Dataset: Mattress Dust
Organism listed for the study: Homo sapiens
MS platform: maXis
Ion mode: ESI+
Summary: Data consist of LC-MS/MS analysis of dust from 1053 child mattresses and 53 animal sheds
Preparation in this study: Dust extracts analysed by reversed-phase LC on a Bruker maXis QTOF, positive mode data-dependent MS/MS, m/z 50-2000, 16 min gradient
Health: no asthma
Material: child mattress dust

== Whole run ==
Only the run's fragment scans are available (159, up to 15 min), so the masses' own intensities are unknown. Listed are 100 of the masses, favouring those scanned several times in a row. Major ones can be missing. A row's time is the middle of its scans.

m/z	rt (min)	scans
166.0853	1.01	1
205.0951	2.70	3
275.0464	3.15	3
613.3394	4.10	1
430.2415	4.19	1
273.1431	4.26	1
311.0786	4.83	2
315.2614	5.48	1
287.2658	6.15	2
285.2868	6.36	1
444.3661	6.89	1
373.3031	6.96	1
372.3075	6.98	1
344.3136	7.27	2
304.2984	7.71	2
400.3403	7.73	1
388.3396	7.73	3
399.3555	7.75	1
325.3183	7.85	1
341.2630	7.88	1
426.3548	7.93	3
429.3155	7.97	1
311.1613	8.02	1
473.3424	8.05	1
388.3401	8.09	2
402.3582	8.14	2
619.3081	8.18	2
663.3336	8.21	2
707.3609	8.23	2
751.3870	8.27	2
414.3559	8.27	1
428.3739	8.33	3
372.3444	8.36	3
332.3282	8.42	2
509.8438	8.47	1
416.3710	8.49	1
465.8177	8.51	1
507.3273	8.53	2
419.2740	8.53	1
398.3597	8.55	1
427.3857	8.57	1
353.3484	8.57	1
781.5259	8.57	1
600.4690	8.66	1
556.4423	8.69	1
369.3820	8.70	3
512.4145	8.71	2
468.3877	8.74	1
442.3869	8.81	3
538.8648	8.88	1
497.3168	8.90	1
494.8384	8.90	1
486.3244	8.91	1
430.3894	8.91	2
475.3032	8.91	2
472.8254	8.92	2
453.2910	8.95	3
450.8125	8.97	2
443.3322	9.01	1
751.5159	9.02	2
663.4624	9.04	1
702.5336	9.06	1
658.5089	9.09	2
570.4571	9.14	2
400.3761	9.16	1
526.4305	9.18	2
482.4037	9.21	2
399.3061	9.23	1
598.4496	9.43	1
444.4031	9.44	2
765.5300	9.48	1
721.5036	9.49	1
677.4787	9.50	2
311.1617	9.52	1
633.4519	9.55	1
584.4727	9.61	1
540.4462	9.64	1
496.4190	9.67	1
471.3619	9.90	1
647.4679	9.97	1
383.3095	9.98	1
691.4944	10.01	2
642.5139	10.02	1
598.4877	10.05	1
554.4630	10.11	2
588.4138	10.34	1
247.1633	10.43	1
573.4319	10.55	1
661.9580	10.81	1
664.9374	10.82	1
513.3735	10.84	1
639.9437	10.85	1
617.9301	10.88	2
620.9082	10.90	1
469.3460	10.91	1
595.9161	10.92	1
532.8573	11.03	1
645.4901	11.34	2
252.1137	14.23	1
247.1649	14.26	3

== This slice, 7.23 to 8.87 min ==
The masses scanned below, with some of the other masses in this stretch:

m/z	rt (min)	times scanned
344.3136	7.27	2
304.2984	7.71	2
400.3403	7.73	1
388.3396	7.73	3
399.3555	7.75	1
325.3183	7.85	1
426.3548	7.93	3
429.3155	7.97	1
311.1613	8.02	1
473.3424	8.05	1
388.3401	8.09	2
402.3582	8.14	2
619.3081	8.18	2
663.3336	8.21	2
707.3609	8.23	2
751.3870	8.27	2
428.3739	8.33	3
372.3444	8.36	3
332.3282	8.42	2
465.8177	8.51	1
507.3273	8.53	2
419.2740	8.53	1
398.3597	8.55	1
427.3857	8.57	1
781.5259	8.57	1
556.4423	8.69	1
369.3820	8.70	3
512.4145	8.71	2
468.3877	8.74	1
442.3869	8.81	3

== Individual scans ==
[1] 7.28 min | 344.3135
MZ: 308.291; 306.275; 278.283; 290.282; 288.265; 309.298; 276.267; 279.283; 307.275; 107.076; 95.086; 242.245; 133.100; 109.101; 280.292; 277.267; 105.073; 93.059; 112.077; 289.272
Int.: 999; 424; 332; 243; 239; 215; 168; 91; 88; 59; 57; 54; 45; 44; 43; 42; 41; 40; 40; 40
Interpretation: Ion formula probably C20H42NO3+. A better scan would help confirm this.

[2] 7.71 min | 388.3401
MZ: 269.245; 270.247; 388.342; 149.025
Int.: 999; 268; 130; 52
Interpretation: Likely formula C22H46NO4 ([M]+, ion C22H46NO4+). Estimated probability 0.76.
Annotated peaks:
  269.245 C17H33O2+
  388.342 precursor
Ranked candidates for C22H46NO4 [M]+:
  CCCCCCCCCCCCCCC(=O)OCC[N+](C)(CCO)CCO (in silico), p=0.14
  CCCCCCCCCCCCCC(=O)OCCC[N+](C)(C)CC(O)CO (in silico), p=0.03
  CCCCCCCCCCCCCC(=O)OCCC[N+](C)(CCO)CCO (in silico), p=0.03
  something else, p=0.80

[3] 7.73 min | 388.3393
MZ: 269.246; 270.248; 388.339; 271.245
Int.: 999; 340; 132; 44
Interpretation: Likely formula C22H46NO4 ([M]+, ion C22H46NO4+). Estimated probability 0.73.
Annotated peaks:
  269.246 C17H33O2+
  271.245 C20H31+
  388.339 precursor
Ranked candidates for C22H46NO4 [M]+:
  CCCCCCCCCCCCCCC(=O)OCC[N+](C)(CCO)CCO (in silico), p=0.14
  CCCCCCCCCCCCCC(=O)OCCC[N+](C)(CCO)CCO (in silico), p=0.03
  something else, p=0.83

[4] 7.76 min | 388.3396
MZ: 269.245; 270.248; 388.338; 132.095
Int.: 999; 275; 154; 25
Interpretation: Likely formula C22H46NO4 ([M]+, ion C22H46NO4+). Estimated probability 0.71.
Annotated peaks:
  269.245 C17H33O2+
  388.338 precursor
Ranked candidates for C22H46NO4 [M]+:
  CCCCCCCCCCCCCCC(=O)OCC[N+](C)(CCO)CCO (in silico), p=0.15
  something else, p=0.85

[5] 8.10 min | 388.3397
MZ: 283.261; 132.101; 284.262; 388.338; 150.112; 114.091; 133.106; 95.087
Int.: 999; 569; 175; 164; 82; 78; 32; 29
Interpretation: Likely 2-[bis(2-hydroxyethyl)amino]ethyl hexadecanoate, CCCCCCCCCCCCCCCC(=O)OCCN(CCO)CCO or a close isomer (C22H45NO4, [M+H]+). Estimated probability 0.71. Class: Fatty Acyls.
Annotated peaks:
  114.091 C6H12NO+
  132.101 C6H14NO2+
  150.112 C6H16NO3+
  283.261 C18H35O2+
  388.338 precursor

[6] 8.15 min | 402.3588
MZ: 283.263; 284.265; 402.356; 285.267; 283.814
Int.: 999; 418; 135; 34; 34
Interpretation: Likely 2-hexadecanoyloxyethyl-bis(2-hydroxyethyl)-methylazanium, CCCCCCCCCCCCCCCC(=O)OCC[N+](C)(CCO)CCO or a close isomer (C23H48NO4, [M]+). Estimated probability 0.70.
Annotated peaks:
  283.263 C18H35O2+
  402.356 precursor

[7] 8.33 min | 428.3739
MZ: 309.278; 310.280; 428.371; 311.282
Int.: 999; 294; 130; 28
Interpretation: [M]+ of C25H50NO4; a weak lead is CCCCCCCCC=CCCCCCCCC(=O)OCC[N+](C)(CCO)CCO or something close to it. Estimated probability 0.59.
Annotated peaks:
  309.278 C20H37O2+
  428.371 precursor

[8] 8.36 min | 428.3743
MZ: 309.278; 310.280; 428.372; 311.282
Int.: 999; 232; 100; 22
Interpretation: [M]+ of C25H50NO4; a weak lead is CCCCCCCCC=CCCCCCCCC(=O)OCC[N+](C)(CCO)CCO or something close to it. Estimated probability 0.59.
Annotated peaks:
  309.278 C20H37O2+
  428.372 precursor

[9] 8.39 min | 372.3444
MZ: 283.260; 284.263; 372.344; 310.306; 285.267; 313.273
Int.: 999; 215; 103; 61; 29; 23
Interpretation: Ion formula probably C22H46NO3+. A better scan would help confirm this. Estimated probability 0.68.
Annotated peaks:
  283.260 C18H35O2+
  372.344 precursor
Ranked candidates for C22H46NO3 [M]+:
  2-hexadecanoyloxyethyl-(2-hydroxyethyl)-dimethylazanium, CCCCCCCCCCCCCCCC(=O)OCC[N+](C)(C)CCO, p=0.31
  something else, p=0.69

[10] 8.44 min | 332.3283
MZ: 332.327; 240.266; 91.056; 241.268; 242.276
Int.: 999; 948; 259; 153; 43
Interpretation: [M]+ of C23H42N; a weak lead is dodecyl-[(4-ethylphenyl)methyl]-dimethylazanium, CCCCCCCCCCCC[N+](C)(C)Cc1ccc(CC)cc1 or something close to it. A better scan would help confirm this. Estimated probability 0.54.
Annotated peaks:
  240.266 C16H34N+

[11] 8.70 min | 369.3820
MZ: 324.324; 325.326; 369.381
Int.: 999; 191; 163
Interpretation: Likely Stearamidopropyl dimethylamine, CCCCCCCCCCCCCCCCCC(=O)NCCCN(C)C or a close isomer (C23H48N2O, [M+H]+). Estimated probability 0.80.
Annotated peaks:
  324.324 C21H42NO+
  369.381 precursor

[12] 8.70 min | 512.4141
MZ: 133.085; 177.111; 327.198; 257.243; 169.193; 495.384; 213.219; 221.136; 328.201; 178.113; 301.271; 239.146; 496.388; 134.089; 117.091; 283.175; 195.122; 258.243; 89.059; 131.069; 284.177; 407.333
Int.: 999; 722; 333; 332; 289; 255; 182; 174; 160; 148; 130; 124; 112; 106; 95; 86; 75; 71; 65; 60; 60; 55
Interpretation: [M+NH4]+ of C26H54O8; a weak lead is Dodecylheptaglycol, CCCCCCCCCCCCOCCOCCOCCOCCOCCOCCOCCO or something close to it. Estimated probability 0.64. Class: Organooxygen compounds.
Annotated peaks:
  89.059 C4H9O2+
  117.091 C6H13O2+
  131.069 C6H11O3+
  133.085 C6H13O3+
  169.193 C12H25+
  177.111 C8H17O4+
  195.122 C8H19O5+
  213.219 C14H29O+
  221.136 C10H21O5+
  239.146 C10H23O6+
  258.243 C15H32NO2+
  283.175 C12H27O7+
  327.198 C14H31O8+
  407.333 C22H47O6+
  495.384 C26H55O8+

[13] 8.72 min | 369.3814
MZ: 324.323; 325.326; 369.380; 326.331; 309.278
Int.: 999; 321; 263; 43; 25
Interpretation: Likely Stearamidopropyl dimethylamine, CCCCCCCCCCCCCCCCCC(=O)NCCCN(C)C or a close isomer (C23H48N2O, [M+H]+). Estimated probability 0.80.
Annotated peaks:
  324.323 C21H42NO+
  369.380 precursor

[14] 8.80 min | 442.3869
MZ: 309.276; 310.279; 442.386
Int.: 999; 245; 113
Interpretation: Ion formula probably C26H52NO4+. A better scan would help confirm this. Estimated probability 0.87.
Annotated peaks:
  309.276 C20H37O2+
  442.386 precursor

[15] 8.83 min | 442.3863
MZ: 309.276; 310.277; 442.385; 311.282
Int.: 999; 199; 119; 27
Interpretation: Ion formula probably C26H52NO4+. A better scan would help confirm this. Estimated probability 0.87.
Annotated peaks:
  309.276 C20H37O2+
  442.385 precursor

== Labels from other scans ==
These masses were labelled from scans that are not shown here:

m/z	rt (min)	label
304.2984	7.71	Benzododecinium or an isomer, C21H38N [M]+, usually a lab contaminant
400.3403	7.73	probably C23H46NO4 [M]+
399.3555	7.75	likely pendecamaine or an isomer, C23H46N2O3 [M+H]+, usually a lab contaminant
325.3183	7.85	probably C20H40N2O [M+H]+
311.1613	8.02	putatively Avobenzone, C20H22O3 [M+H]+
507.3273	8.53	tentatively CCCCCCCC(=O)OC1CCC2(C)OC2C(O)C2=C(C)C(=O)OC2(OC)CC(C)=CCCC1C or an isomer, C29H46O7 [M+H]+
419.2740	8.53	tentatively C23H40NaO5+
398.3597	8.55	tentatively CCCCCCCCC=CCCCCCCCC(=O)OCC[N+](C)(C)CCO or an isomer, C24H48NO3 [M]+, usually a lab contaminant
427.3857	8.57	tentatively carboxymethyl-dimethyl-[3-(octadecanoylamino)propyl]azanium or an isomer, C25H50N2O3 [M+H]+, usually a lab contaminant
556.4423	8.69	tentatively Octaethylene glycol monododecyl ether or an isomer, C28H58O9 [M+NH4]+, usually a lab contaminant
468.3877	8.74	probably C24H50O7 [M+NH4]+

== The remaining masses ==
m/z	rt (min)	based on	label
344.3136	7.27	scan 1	tentatively C20H42NO3+
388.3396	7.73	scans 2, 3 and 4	probably C22H46NO4 [M]+
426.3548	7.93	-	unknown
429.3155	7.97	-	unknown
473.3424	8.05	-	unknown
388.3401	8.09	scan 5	likely 2-[bis(2-hydroxyethyl)amino]ethyl hexadecanoate or an isomer, C22H45NO4 [M+H]+, usually a lab contaminant
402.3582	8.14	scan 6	likely 2-hexadecanoyloxyethyl-bis(2-hydroxyethyl)-methylazanium or an isomer, C23H48NO4 [M]+, usually a lab contaminant
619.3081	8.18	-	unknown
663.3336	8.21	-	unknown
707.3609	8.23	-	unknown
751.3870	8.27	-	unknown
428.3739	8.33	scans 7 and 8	tentatively CCCCCCCCC=CCCCCCCCC(=O)OCC[N+](C)(CCO)CCO or an isomer, C25H50NO4 [M]+, usually a lab contaminant
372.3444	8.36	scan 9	tentatively C22H46NO3+
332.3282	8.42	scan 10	tentatively dodecyl-[(4-ethylphenyl)methyl]-dimethylazanium or an isomer, C23H42N [M]+, usually a lab contaminant
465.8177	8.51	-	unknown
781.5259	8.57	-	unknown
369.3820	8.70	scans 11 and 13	likely Stearamidopropyl dimethylamine or an isomer, C23H48N2O [M+H]+, usually a lab contaminant
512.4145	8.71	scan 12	tentatively Dodecylheptaglycol or an isomer, C26H54O8 [M+NH4]+, usually a lab contaminant
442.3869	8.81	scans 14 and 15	tentatively C26H52NO4+